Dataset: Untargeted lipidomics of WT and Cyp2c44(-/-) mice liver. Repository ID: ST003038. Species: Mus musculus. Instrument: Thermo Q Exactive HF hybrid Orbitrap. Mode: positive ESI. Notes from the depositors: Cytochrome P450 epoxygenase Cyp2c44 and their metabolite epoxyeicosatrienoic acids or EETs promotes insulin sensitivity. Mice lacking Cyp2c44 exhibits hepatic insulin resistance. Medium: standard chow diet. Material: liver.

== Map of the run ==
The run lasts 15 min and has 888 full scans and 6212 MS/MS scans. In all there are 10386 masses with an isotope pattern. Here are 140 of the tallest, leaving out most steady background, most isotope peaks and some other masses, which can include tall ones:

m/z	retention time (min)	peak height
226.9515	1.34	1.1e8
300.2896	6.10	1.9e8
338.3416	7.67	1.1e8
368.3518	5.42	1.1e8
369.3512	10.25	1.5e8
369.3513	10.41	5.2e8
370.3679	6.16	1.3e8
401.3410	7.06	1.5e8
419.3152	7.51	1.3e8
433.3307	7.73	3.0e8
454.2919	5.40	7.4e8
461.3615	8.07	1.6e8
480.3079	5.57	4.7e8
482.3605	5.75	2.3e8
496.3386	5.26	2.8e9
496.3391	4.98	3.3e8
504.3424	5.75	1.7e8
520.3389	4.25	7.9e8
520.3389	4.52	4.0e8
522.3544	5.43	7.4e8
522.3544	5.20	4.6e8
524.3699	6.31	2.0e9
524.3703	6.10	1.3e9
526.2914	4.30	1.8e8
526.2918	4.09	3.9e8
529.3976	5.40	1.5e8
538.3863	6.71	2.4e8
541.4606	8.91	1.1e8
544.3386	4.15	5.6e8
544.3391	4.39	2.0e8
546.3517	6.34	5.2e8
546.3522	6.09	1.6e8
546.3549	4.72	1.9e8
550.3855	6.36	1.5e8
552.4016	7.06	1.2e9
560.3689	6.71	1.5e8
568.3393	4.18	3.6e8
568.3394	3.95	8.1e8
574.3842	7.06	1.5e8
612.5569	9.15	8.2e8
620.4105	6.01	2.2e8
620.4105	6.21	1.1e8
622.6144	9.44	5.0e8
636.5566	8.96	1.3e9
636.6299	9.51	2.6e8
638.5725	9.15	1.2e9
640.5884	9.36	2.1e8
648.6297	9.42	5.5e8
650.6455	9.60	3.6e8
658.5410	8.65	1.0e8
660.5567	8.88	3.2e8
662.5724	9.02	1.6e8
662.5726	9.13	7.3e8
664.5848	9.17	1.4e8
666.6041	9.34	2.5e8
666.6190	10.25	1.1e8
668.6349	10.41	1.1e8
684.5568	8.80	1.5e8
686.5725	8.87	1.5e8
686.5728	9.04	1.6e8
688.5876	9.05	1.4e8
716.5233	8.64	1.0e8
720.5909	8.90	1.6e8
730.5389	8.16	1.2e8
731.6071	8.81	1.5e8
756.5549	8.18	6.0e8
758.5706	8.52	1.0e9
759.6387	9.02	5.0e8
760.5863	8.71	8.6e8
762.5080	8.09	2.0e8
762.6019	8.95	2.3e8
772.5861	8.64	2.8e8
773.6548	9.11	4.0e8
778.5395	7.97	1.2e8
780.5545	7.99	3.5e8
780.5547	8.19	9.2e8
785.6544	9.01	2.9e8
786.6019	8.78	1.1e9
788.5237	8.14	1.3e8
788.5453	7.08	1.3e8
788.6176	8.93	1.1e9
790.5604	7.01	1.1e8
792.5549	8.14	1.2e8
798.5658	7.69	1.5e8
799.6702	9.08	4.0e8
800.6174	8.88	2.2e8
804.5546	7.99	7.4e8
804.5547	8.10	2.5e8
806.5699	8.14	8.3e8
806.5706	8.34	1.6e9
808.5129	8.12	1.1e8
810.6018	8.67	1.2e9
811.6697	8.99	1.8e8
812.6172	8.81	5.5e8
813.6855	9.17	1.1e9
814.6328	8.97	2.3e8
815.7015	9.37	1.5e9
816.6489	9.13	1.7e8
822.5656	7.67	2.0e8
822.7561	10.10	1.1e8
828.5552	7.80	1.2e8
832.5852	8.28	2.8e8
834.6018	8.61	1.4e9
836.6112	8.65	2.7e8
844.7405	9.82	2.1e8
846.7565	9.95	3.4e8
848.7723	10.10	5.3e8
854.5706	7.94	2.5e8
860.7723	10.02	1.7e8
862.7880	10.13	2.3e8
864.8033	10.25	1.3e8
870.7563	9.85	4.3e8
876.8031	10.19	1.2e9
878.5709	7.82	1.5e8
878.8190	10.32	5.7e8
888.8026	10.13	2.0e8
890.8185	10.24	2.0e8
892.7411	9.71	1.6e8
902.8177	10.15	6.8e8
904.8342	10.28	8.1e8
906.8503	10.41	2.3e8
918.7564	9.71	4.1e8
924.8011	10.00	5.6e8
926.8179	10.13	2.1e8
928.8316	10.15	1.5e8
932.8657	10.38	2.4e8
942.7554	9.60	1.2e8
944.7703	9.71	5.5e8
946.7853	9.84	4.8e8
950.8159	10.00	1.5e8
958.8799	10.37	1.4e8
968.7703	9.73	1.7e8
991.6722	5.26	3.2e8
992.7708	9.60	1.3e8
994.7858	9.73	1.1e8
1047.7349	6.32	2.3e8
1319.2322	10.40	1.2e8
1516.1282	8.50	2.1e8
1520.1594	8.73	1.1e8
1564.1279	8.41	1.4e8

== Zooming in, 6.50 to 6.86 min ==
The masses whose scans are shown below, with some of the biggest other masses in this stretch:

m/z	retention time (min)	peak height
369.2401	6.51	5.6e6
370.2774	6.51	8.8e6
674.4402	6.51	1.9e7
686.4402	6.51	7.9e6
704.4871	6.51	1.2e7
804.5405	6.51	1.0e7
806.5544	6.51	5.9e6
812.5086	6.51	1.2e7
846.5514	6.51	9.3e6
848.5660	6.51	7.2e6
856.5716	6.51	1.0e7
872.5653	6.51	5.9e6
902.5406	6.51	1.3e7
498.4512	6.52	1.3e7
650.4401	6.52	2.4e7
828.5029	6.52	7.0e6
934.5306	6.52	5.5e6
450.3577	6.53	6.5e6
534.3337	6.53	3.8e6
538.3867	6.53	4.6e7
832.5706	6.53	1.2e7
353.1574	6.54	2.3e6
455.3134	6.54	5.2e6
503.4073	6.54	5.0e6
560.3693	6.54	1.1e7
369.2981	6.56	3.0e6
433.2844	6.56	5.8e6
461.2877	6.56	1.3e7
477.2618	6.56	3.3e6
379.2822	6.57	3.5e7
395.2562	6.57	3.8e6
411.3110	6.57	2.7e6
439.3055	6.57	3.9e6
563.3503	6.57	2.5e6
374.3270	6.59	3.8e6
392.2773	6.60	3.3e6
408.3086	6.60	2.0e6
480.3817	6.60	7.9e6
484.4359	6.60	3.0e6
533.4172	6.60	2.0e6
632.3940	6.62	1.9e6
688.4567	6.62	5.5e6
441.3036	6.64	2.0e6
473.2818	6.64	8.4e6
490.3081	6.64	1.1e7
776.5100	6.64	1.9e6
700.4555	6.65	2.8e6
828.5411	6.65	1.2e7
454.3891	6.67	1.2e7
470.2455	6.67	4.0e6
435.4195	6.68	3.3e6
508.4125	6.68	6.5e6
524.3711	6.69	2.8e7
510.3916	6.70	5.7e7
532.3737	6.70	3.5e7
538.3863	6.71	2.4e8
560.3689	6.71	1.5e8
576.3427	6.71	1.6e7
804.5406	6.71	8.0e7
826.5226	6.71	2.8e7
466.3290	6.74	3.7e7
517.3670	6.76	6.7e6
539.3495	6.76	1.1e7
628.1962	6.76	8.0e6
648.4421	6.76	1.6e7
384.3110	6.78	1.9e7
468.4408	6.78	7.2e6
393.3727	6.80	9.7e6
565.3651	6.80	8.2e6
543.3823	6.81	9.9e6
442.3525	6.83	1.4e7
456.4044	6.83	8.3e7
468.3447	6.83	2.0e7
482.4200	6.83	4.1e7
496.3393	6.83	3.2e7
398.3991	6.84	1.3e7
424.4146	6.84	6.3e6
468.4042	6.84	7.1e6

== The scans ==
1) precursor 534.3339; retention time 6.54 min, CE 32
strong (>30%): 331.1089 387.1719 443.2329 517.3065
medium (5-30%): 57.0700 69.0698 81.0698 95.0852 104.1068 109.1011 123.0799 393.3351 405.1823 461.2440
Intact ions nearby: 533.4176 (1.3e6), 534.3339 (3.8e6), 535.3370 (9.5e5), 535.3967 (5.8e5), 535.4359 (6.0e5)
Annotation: Mass differences fit NH3 to 517.3065. Fragments with one fitting formula: 109.1011 C8H13+, 104.1068 C5H14NO+, 95.0852 C7H11+, 81.0698 C6H9+, 69.0698 C5H9+, 57.0700 C4H9+. Formula: undetermined. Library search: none.

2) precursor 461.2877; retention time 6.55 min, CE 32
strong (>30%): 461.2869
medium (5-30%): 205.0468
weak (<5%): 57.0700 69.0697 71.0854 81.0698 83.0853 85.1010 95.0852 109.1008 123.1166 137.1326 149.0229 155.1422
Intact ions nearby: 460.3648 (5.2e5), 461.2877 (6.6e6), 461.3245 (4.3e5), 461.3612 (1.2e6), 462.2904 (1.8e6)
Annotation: C25H42NaO6+; most likely C25H42O6 as [M+Na]+. No structure assigned. Estimated probability 0.83.
Peak formulas, by exact mass: m/z 57.0700 C4H9+; m/z 69.0697 C5H9+; m/z 71.0854 C5H11+; m/z 81.0698 C6H9+; m/z 83.0853 C6H11+; m/z 85.1010 C6H13+; m/z 95.0852 C7H11+; m/z 109.1008 C8H13+; m/z 137.1326 C10H17+; m/z 149.0229 C8H5O3+; m/z 155.1422 C10H19O+; m/z 205.0468 C9H10NaO4+; m/z 461.2869 C25H42NaO6+ (precursor)

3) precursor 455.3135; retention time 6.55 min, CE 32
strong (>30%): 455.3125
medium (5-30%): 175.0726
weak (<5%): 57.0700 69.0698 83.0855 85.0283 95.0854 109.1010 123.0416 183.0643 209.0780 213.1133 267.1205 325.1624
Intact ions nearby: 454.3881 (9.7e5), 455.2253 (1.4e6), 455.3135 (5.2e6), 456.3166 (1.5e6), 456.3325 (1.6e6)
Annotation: C27H44NaO4+; most likely C27H44O4 as [M+Na]+. No structure assigned. Another ion of the same compound would help confirm this. Estimated probability 0.79.
Peak formulas, by exact mass: m/z 57.0700 C4H9+; m/z 69.0698 C5H9+; m/z 83.0855 C6H11+; m/z 85.0283 C4H5O2+; m/z 95.0854 C7H11+; m/z 109.1010 C8H13+; m/z 123.0416 C5H8NaO2+; m/z 175.0726 C9H12NaO2+; m/z 183.0643 C9H11O4+; m/z 209.0780 C9H14NaO4+; m/z 455.3125 C27H44NaO4+ (precursor)

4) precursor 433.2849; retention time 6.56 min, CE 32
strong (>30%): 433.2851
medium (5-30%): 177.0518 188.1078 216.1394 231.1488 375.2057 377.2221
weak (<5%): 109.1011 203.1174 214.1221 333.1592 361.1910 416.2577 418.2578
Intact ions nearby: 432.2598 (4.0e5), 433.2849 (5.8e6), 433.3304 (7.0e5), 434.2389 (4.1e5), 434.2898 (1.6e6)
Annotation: Likely CCOc1ccc2c(c1)C(C)=CC(C)(C)N2c1cc(OCC)cc2c1NC(C)(C)C=C2C (C28H36N2O2, [M+H]+). Estimated probability 0.74. Likely class: Quinolines and derivatives.
Peak formulas, by exact mass: m/z 109.1011 C8H13+; m/z 188.1078 C12H14NO+; m/z 203.1174 C12H15N2O+; m/z 214.1221 C14H16NO+; m/z 216.1394 C14H18NO+; m/z 231.1488 C14H19N2O+; m/z 333.1592 C21H21N2O2+ (C7H16 lost); m/z 361.1910 C23H25N2O2+ (C5H12 lost); m/z 375.2057 C24H27N2O2+ (C4H10 lost); m/z 377.2221 C24H29N2O2+ (C4H8 lost); m/z 416.2577 C28H34NO2+ (NH3 lost); m/z 433.2851 C28H37N2O2+ (precursor)
Possible structures for C28H36N2O2 [M+H]+ (probability): CCOc1ccc2c(c1)C(C)=CC(C)(C)N2c1cc(OCC)cc2c1NC(C)(C)C=C2C 74%; none of these 26%

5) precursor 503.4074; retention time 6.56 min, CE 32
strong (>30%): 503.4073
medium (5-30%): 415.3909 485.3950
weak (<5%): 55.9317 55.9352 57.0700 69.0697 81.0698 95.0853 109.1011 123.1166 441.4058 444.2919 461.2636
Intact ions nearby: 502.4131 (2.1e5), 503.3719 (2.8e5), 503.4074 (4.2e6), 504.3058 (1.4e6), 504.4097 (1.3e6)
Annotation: C30H56NaO4+; most likely C30H56O4 as [M+Na]+. No structure assigned. Estimated probability 0.78.
Peak formulas, by exact mass: m/z 57.0700 C4H9+; m/z 69.0697 C5H9+; m/z 81.0698 C6H9+; m/z 95.0853 C7H11+; m/z 109.1011 C8H13+; m/z 441.4058 C29H54NaO+ (CH2O3 lost); m/z 485.3950 C30H54NaO3+ (H2O lost); m/z 503.4073 C30H56NaO4+ (precursor)

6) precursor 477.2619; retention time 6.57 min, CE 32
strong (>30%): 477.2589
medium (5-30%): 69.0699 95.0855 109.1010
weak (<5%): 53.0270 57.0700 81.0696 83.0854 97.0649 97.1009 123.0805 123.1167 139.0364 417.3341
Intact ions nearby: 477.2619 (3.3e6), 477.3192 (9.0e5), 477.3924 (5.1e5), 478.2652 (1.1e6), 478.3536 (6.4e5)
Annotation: Appears at about the same time as scan 2, and together they fit one molecule, C25H42O6, as [M+Na]+ there and [M+K]+ here. The ion is then C25H42KO6+.
Peak formulas, by exact mass: m/z 57.0700 C4H9+; m/z 69.0699 C5H9+; m/z 81.0696 C6H9+; m/z 83.0854 C6H11+; m/z 95.0855 C7H11+; m/z 97.0649 C6H9O+; m/z 97.1009 C7H13+; m/z 109.1010 C8H13+; m/z 477.2589 C25H42KO6+ (precursor)

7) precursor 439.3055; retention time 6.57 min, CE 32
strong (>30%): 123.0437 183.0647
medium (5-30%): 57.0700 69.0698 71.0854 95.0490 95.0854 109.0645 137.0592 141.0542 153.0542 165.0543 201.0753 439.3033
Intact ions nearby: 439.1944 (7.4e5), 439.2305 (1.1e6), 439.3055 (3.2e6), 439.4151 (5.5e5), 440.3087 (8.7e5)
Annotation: Appears at about the same time as scan 2, and together they fit one molecule, C25H42O6, as [M+Na]+ there and [M+H]+ here. So this ion is probably C25H43O6+.
Peak formulas, by exact mass: m/z 57.0700 C4H9+; m/z 69.0698 C5H9+; m/z 71.0854 C5H11+; m/z 95.0490 C6H7O+; m/z 95.0854 C7H11+; m/z 109.0645 C7H9O+; m/z 123.0437 C7H7O2+; m/z 137.0592 C8H9O2+; m/z 141.0542 C7H9O3+; m/z 153.0542 C8H9O3+; m/z 165.0543 C9H9O3+; m/z 183.0647 C9H11O4+; m/z 201.0753 C9H13O5+; m/z 439.3033 C25H43O6+ (precursor)

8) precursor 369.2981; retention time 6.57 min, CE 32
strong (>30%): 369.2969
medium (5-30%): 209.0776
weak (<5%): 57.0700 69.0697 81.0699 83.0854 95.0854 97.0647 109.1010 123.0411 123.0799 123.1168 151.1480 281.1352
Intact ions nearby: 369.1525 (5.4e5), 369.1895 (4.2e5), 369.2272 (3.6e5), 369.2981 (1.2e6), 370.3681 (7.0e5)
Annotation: Tentative composition C22H41O4+. The call may need more than this one scan. Estimated probability 0.54. The spectrum may be mixed.
Peak formulas, by exact mass: m/z 57.0700 C4H9+; m/z 69.0697 C5H9+; m/z 81.0699 C6H9+; m/z 83.0854 C6H11+; m/z 95.0854 C7H11+; m/z 97.0647 C6H9O+; m/z 109.1010 C8H13+; m/z 151.1480 C11H19+; m/z 369.2969 C22H41O4+ (precursor)

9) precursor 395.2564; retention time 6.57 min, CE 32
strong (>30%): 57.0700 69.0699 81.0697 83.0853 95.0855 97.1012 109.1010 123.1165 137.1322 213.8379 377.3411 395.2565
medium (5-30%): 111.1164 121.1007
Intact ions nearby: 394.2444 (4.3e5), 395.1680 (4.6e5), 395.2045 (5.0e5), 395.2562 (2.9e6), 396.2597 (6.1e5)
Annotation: Likely the lipid MG 18:1 (C21H40O4, [M+K]+). Another ion of the same compound would help confirm this. Estimated probability 0.79.
Peak formulas, by exact mass: m/z 57.0700 C4H9+; m/z 69.0699 C5H9+; m/z 81.0697 C6H9+; m/z 83.0853 C6H11+; m/z 95.0855 C7H11+; m/z 97.1012 C7H13+; m/z 109.1010 C8H13+; m/z 111.1164 C8H15+; m/z 137.1322 C10H17+; m/z 395.2565 C21H40KO4+ (precursor)

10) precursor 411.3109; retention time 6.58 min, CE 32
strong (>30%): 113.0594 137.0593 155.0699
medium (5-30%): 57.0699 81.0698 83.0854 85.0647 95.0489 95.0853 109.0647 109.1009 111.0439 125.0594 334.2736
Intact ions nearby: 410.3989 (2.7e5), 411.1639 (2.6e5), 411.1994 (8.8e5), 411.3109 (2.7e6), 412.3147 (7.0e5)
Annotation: Tentative composition C24H43O5+. Estimated probability 0.72.
Peak formulas, by exact mass: m/z 57.0699 C4H9+; m/z 81.0698 C6H9+; m/z 83.0854 C6H11+; m/z 85.0647 C5H9O+; m/z 95.0489 C6H7O+; m/z 95.0853 C7H11+; m/z 109.0647 C7H9O+; m/z 109.1009 C8H13+; m/z 111.0439 C6H7O2+; m/z 113.0594 C6H9O2+; m/z 125.0594 C7H9O2+; m/z 137.0593 C8H9O2+; m/z 155.0699 C8H11O3+

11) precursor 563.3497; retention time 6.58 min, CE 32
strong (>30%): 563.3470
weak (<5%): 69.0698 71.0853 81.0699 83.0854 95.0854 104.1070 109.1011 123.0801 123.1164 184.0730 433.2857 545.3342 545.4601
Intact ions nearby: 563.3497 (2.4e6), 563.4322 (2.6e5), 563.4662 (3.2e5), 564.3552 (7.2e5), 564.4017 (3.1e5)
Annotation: Fragments with one fitting formula: 109.1011 C8H13+, 104.1070 C5H14NO+, 95.0854 C7H11+, 83.0854 C6H11+, 81.0699 C6H9+, 71.0853 C5H11+, 69.0698 C5H9+. Commonly read as 104.1070 (choline), though other structures fit. Formula: undetermined. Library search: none.

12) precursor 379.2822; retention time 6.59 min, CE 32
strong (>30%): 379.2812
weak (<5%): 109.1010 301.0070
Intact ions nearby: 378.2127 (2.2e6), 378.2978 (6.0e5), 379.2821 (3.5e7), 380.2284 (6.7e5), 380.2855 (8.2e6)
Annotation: Comes out with scan 9, and the two masses fit one molecule, C21H40O4, as [M+K]+ there and [M+Na]+ here. So this ion is probably C21H40NaO4+.

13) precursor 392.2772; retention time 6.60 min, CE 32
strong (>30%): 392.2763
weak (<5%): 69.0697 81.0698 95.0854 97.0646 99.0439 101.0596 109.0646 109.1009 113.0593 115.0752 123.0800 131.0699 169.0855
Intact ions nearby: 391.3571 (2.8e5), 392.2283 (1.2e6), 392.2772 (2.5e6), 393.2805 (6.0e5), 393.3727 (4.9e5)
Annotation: C21H39NNaO4+; most likely C21H39NO4 as [M+Na]+. No structure assigned. Another ion of the same compound would help confirm this. Estimated probability 0.80.
Peak formulas, by exact mass: m/z 69.0697 C5H9+; m/z 81.0698 C6H9+; m/z 95.0854 C7H11+; m/z 97.0646 C6H9O+; m/z 99.0439 C5H7O2+; m/z 101.0596 C5H9O2+; m/z 109.0646 C7H9O+; m/z 109.1009 C8H13+; m/z 113.0593 C6H9O2+; m/z 115.0752 C6H11O2+; m/z 131.0699 C6H11O3+; m/z 169.0855 C9H13O3+; m/z 392.2763 C21H39NNaO4+ (precursor)

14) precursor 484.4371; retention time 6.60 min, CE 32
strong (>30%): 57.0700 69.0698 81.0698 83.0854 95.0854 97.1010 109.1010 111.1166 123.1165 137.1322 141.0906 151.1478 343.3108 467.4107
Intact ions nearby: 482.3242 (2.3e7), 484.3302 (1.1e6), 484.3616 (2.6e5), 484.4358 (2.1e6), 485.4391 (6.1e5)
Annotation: Mass differences fit NH3 to 467.4107. Formula candidates: C29H58NO4+, score 0.89. If C29H58NO4+: fragment formulas: 467.4107 C29H55O4+, 151.1478 C11H19+, 141.0906 C8H13O2+, 137.1322 C10H17+, 111.1166 C8H15+, 109.1010 C8H13+, 97.1010 C7H13+, 95.0854 C7H11+, 83.0854 C6H11+, 81.0698 C6H9+, 69.0698 C5H9+, 57.0700 C4H9+. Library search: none.

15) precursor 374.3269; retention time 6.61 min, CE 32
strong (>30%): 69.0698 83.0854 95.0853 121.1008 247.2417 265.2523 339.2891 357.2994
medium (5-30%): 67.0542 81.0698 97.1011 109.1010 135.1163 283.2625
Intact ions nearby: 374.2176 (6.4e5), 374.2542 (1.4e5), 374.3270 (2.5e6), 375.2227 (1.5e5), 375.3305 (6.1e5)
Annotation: Elutes with scan 9, and together they fit one molecule, C21H40O4, as [M+K]+ there and [M+NH4]+ here. Level 3: C21H40O4 | [M+NH4]+ | MG 18:1 or isomer. Class: monoacylglycerol.
Peak formulas, by exact mass: m/z 81.0698 C6H9+; m/z 83.0854 C6H11+; m/z 95.0853 C7H11+; m/z 97.1011 C7H13+; m/z 109.1010 C8H13+; m/z 135.1163 C10H15+; m/z 247.2417 C18H31+; m/z 265.2523 C18H33O+; m/z 339.2891 C21H39O3+ (H2O + NH3 lost)

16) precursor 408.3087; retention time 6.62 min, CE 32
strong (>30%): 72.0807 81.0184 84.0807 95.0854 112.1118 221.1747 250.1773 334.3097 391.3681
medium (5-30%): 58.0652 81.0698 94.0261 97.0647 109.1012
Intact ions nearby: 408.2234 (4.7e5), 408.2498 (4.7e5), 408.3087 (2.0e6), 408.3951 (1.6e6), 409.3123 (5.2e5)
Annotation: Fragments with one fitting formula: 112.1118 C7H14N+, 109.1012 C8H13+, 95.0854 C7H11+, 84.0807 C5H10N+, 81.0698 C6H9+, 72.0807 C4H10N+, 58.0652 C3H8N+. Commonly read as 84.0807 (lysine or pipecolate immonium), though other structures fit. Formula: undetermined. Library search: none. The spectrum may be mixed.

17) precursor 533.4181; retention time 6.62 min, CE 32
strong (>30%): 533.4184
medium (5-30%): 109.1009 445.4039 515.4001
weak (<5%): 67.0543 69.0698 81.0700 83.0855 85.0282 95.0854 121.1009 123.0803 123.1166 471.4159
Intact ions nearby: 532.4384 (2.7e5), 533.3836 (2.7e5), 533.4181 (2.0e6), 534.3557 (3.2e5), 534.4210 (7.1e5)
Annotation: Fragments with one fitting formula: 109.1009 C8H13+, 95.0854 C7H11+, 85.0282 C4H5O2+, 83.0855 C6H11+, 81.0700 C6H9+, 69.0698 C5H9+, 67.0543 C5H7+. Formula: undetermined. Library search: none.

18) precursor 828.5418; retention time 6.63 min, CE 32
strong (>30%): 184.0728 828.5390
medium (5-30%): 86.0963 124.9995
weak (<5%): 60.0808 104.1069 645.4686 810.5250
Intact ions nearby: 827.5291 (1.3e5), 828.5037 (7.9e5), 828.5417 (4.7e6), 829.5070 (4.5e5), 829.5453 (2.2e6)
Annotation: Tentative composition C44H79NO11P+. Estimated probability 0.87. Likely class: Glycerophospholipids.
Peak formulas, by exact mass: m/z 60.0808 C3H10N+; m/z 86.0963 C5H12N+; m/z 124.9995 C2H6O4P+; m/z 184.0728 C5H15NO4P+; m/z 828.5390 C44H79NO11P+ (precursor)

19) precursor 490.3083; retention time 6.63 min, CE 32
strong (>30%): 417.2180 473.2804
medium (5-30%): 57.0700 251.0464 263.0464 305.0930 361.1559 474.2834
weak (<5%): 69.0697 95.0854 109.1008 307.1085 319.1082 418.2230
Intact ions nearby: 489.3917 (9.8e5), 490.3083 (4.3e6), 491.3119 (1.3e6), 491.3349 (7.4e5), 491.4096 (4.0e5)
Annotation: Tentative composition C28H45NO4P+. Estimated probability 0.61.
Peak formulas, by exact mass: m/z 57.0700 C4H9+; m/z 251.0464 C12H12O4P+; m/z 263.0464 C13H12O4P+; m/z 305.0930 C16H18O4P+ (C12H27N lost); m/z 361.1559 C20H26O4P+ (C8H19N lost); m/z 417.2180 C24H34O4P+ (C4H11N lost); m/z 473.2804 C28H42O4P+ (NH3 lost)
Possible structures for C28H41O4P [M+NH4]+ (probability): CC(C)(C)c1cc2c(c(C(C)(C)C)c1)OP(=O)(O)Oc1c-2cc(C(C)(C)C)cc1C(C)(C)C 41%; none of these 59%

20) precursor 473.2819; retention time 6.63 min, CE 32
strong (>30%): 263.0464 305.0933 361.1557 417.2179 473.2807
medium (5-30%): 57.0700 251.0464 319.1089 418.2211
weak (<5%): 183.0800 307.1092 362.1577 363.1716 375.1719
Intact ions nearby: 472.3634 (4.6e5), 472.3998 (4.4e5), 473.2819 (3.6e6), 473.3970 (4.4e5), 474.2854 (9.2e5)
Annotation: Appears at about the same time as scan 19, which has this ion among its fragments, so it may be a piece broken off in the ion source. Without that clue: C28H42O4P+; most likely C28H41O4P as [M+H]+. No structure assigned. Estimated probability 0.84.
Peak formulas, by exact mass: m/z 57.0700 C4H9+; m/z 251.0464 C12H12O4P+; m/z 263.0464 C13H12O4P+; m/z 305.0933 C16H18O4P+ (C12H24 lost); m/z 307.1092 C16H20O4P+ (C12H22 lost); m/z 319.1089 C17H20O4P+ (C11H22 lost); m/z 361.1557 C20H26O4P+ (C8H16 lost); m/z 363.1716 C20H28O4P+ (C8H14 lost); m/z 417.2179 C24H34O4P+ (C4H8 lost); m/z 473.2807 C28H42O4P+ (precursor)
Possible structures for C28H41O4P [M+H]+ (probability): CC(C)(C)c1cc2c(c(C(C)(C)C)c1)OP(=O)(O)Oc1c-2cc(C(C)(C)C)cc1C(C)(C)C 19%; CC(C)c1cc(C(C)(C)C)cc2c1OP(=O)(O)Oc1c(cc(C(C)(C)C)cc1C(C)(C)C)C2 (in silico) 3%; none of these 78%

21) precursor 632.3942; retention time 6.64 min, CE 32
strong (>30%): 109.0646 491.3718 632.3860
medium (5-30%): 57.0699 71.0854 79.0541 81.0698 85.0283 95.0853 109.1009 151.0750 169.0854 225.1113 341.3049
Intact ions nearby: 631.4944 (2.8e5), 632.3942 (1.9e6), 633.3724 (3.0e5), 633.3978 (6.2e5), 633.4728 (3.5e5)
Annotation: Tentative composition C32H59NO9P+. Estimated probability 0.69.
Peak formulas, by exact mass: m/z 57.0699 C4H9+; m/z 71.0854 C5H11+; m/z 79.0541 C6H7+; m/z 81.0698 C6H9+; m/z 85.0283 C4H5O2+; m/z 95.0853 C7H11+; m/z 109.0646 C7H9O+; m/z 109.1009 C8H13+; m/z 151.0750 C9H11O2+; m/z 169.0854 C9H13O3+; m/z 225.1113 C12H17O4+; m/z 341.3049 C21H41O3+; m/z 491.3718 C30H51O5+ (C2H8NO4P lost); m/z 632.3860 C32H59NO9P+ (precursor)

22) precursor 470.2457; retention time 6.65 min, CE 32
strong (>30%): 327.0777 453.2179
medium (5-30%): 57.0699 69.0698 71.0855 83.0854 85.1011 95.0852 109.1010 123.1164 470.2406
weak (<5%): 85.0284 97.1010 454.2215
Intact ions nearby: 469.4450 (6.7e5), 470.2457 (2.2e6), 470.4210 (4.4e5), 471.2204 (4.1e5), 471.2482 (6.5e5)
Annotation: C27H37NO4P+; most likely C27H33O4P as [M+NH4]+. No structure assigned. Estimated probability 0.78.
Peak formulas, by exact mass: m/z 57.0699 C4H9+; m/z 69.0698 C5H9+; m/z 71.0855 C5H11+; m/z 83.0854 C6H11+; m/z 85.1011 C6H13+; m/z 95.0852 C7H11+; m/z 97.1010 C7H13+; m/z 109.1010 C8H13+; m/z 327.0777 C18H16O4P+ (C9H21N lost); m/z 453.2179 C27H34O4P+ (NH3 lost); m/z 470.2406 C27H37NO4P+ (precursor)

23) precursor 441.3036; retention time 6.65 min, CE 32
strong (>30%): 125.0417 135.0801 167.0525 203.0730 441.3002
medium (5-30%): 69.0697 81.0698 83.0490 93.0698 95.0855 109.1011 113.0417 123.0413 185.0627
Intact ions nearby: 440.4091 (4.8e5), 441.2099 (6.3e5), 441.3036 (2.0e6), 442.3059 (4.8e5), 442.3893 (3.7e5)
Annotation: Tentative composition C25H43O6+. The selected precursor is its M+2 isotope peak. The spectrum may be mixed.

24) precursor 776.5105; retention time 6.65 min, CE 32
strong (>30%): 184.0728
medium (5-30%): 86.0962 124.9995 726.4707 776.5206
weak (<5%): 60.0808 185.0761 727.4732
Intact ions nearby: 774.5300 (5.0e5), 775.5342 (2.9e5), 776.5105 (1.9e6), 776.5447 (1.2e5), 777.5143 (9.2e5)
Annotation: Tentative composition C40H75NO11P+. Estimated probability 0.64. Likely class: Glycerophospholipids.
Peak formulas, by exact mass: m/z 60.0808 C3H10N+; m/z 86.0962 C5H12N+; m/z 124.9995 C2H6O4P+; m/z 184.0728 C5H15NO4P+; m/z 726.4707 C39H69NO9P+
Possible structures for C40H74NO11P [M+H]+ (probability): CCCCCCCCCCCCCC(=O)OCC(COP(=O)([O-])OCC[N+](C)(C)C)OC(=O)CC=CCC1C(O)CC(O)C1C=CC(O)CCCCC 7%; CCCCCCCCCCCCCC(=O)OC(COC(=O)CC=CCC1C(O)CC(O)C1C=CC(O)CCCCC)COP(=O)([O-])OCC[N+](C)(C)C 5%; none of these 88%

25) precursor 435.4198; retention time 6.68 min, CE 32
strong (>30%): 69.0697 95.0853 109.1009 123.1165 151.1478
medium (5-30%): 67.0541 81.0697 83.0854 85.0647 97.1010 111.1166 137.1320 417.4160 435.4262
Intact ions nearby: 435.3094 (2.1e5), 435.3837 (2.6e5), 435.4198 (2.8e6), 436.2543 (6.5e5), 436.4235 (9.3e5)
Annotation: C29H55O2+; most likely C29H54O2 as [M+H]+. No structure assigned. Estimated probability 0.76.
Peak formulas, by exact mass: m/z 67.0541 C5H7+; m/z 69.0697 C5H9+; m/z 81.0697 C6H9+; m/z 83.0854 C6H11+; m/z 85.0647 C5H9O+; m/z 95.0853 C7H11+; m/z 97.1010 C7H13+; m/z 109.1009 C8H13+; m/z 111.1166 C8H15+; m/z 137.1320 C10H17+; m/z 151.1478 C11H19+

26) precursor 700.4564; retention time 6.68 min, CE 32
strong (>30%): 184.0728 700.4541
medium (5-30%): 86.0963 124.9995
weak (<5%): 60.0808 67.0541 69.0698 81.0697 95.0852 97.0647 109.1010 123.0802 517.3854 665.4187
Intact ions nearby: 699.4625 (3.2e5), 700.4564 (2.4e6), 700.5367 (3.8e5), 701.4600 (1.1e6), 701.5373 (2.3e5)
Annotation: Ion formula C35H68NNaO9P+; adduct and structure open. Estimated probability 0.93. Likely class: Glycerophospholipids. This scan alone may not settle the call.
Peak formulas, by exact mass: m/z 60.0808 C3H10N+; m/z 86.0963 C5H12N+; m/z 109.1010 C8H13+; m/z 700.4541 C35H68NNaO9P+ (precursor)

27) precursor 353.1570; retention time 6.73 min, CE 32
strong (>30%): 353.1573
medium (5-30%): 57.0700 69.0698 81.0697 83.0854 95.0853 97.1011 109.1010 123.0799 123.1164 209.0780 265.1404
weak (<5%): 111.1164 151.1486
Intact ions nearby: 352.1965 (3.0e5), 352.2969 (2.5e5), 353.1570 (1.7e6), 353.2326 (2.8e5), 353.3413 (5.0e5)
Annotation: C16H26NaO7+; most likely C16H26O7 as [M+Na]+. No structure assigned. Estimated probability 0.73.
Peak formulas, by exact mass: m/z 57.0700 C4H9+; m/z 69.0698 C5H9+; m/z 81.0697 C6H9+; m/z 83.0854 C6H11+; m/z 95.0853 C7H11+; m/z 97.1011 C7H13+; m/z 109.1010 C8H13+; m/z 111.1164 C8H15+; m/z 151.1486 C11H19+; m/z 209.0780 C9H14NaO4+ (C7H12O3 lost); m/z 265.1404 C13H22NaO4+ (C3H4O3 lost); m/z 353.1573 C16H26NaO7+ (precursor)

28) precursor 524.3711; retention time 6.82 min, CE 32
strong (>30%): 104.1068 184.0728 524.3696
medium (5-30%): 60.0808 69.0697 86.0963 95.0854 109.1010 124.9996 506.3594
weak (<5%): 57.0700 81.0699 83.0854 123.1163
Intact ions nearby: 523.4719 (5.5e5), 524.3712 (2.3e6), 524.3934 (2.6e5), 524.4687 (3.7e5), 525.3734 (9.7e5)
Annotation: Fragments are those of a lysophosphatidylcholine. Mass fits LPC 18:0, C26H54NO7P, as [M+H]+.
Peak formulas, by exact mass: m/z 60.0808 C3H10N+; m/z 69.0697 C5H9+; m/z 83.0854 C6H11+; m/z 86.0963 C5H12N+; m/z 95.0854 C7H11+; m/z 104.1068 C5H14NO+; m/z 109.1010 C8H13+; m/z 124.9996 C2H6O4P+; m/z 184.0728 C5H15NO4P+; m/z 506.3594 C26H53NO6P+ (H2O lost); m/z 524.3696 C26H55NO7P+ (precursor)

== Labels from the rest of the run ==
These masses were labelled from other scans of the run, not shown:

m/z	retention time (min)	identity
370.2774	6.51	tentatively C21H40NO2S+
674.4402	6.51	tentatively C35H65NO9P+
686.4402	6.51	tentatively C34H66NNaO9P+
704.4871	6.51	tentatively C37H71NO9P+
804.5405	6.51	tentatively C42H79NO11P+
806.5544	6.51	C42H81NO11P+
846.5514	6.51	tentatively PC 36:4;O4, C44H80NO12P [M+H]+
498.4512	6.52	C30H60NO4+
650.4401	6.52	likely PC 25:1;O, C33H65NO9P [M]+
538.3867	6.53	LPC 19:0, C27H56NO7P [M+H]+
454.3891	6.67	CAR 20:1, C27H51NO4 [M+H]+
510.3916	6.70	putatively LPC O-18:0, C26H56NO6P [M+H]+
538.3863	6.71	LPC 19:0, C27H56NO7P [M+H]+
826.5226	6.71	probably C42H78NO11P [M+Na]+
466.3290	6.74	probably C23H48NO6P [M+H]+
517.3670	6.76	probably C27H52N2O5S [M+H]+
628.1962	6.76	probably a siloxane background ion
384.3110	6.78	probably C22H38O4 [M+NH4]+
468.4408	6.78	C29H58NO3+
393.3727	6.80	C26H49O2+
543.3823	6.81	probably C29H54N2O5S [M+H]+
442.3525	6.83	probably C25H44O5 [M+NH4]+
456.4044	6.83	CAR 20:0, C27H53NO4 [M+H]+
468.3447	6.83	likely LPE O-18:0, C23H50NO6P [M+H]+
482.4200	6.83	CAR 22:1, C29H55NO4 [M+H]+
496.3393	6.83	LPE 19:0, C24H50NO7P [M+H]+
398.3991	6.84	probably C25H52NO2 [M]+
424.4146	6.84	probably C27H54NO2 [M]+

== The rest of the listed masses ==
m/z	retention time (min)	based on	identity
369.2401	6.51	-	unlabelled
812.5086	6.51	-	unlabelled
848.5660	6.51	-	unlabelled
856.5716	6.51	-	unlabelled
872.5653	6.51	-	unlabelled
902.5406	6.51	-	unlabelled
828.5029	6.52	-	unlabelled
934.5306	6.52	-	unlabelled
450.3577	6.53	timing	probably [M+NH4]+ of the molecule that gives 455.3134 (C27H44O4)
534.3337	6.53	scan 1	unlabelled
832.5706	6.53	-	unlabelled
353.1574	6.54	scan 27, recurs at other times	probably C16H26O7 [M+Na]+ (perhaps background, or a peak's tail)
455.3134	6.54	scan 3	probably C27H44O4 [M+Na]+
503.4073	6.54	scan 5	probably C30H56O4 [M+Na]+
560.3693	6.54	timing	probably [M+Na]+ of the molecule that gives 538.3867 (LPC 19:0)
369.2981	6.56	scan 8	tentatively C22H41O4+ (the spectrum may be mixed)
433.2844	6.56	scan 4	likely CCOc1ccc2c(c1)C(C)=CC(C)(C)N2c1cc(OCC)cc2c1NC(C)(C)C=C2C, C28H36N2O2 [M+H]+, usually a lab contaminant
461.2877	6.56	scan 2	probably C25H42O6 [M+Na]+
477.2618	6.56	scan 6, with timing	probably [M+K]+ of the molecule that gives 461.2877 (C25H42O6)
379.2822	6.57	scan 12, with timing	probably [M+Na]+ of the molecule that gives 395.2562 (likely MG 18:1)
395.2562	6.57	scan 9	likely MG 18:1, C21H40O4 [M+K]+
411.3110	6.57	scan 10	tentatively C24H43O5+
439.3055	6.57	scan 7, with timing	probably [M+H]+ of the molecule that gives 461.2877 (C25H42O6)
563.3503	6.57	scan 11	unlabelled
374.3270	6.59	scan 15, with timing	probably [M+NH4]+ of the molecule that gives 395.2562 (likely MG 18:1)
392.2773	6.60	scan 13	probably C21H39NO4 [M+Na]+
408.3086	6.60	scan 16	unlabelled
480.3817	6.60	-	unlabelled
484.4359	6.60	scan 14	unlabelled
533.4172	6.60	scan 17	unlabelled
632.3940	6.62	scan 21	tentatively C32H59NO9P+
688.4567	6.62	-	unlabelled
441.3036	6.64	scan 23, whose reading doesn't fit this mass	unlabelled
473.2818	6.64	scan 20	probably C28H41O4P [M+H]+
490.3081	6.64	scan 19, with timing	probably [M+NH4]+ of the molecule that gives 473.2818 (C28H41O4P)
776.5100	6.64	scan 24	tentatively C40H75NO11P+
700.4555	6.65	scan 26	probably C35H68NNaO9P+
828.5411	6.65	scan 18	tentatively C44H79NO11P+
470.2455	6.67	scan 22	probably C27H33O4P [M+NH4]+
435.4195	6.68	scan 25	probably C29H54O2 [M+H]+
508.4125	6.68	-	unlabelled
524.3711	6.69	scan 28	LPC 18:0, C26H54NO7P [M+H]+
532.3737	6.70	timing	probably [M+Na]+ of the molecule that gives 510.3916 (putatively LPC O-18:0)
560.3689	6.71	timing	probably [M+Na]+ of the molecule that gives 538.3863 (LPC 19:0)
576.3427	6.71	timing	probably [M+K]+ of the molecule that gives 538.3863 (LPC 19:0)
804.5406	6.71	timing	probably [M+H]+ of the molecule that gives 826.5226 (C42H78NO11P)
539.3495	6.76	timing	probably [M+Na]+ of the molecule that gives 517.3670 (C27H52N2O5S)
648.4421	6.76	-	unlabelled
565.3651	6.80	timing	probably [M+Na]+ of the molecule that gives 543.3823 (C29H54N2O5S)
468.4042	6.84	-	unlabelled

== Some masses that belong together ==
- At 6.53 min, 2 masses probably come from one molecule, LPC 19:0 (C27H56NO7P): 538.3867 [M+H]+ and 560.3693 [M+Na]+.
- At 6.54 min, 2 masses probably come from one molecule, C27H44O4: 455.3134 [M+Na]+ and 450.3577 [M+NH4]+.
- At 6.56 min, 3 masses probably come from one molecule, C25H42O6: 461.2877 [M+Na]+, 439.3055 [M+H]+ and 477.2618 [M+K]+.
- At 6.57 min, 3 masses probably come from one molecule, likely MG 18:1 (C21H40O4): 395.2562 [M+K]+, 379.2822 [M+Na]+ and 374.3270 [M+NH4]+.
- At 6.64 min, 2 masses probably come from one molecule, C28H41O4P: 473.2818 [M+H]+ and 490.3081 [M+NH4]+.
- At 6.70 min, 2 masses probably come from one molecule, putatively LPC O-18:0 (C26H56NO6P): 510.3916 [M+H]+ and 532.3737 [M+Na]+.
- At 6.71 min, 3 masses probably come from one molecule, LPC 19:0 (C27H56NO7P): 538.3863 [M+H]+, 560.3689 [M+Na]+ and 576.3427 [M+K]+.
- At 6.71 min, 2 masses probably come from one molecule, C42H78NO11P: 826.5226 [M+Na]+ and 804.5406 [M+H]+.
- At 6.76 min, 2 masses probably come from one molecule, C27H52N2O5S: 517.3670 [M+H]+ and 539.3495 [M+Na]+.
- At 6.81 min, 2 masses probably come from one molecule, C29H54N2O5S: 543.3823 [M+H]+ and 565.3651 [M+Na]+.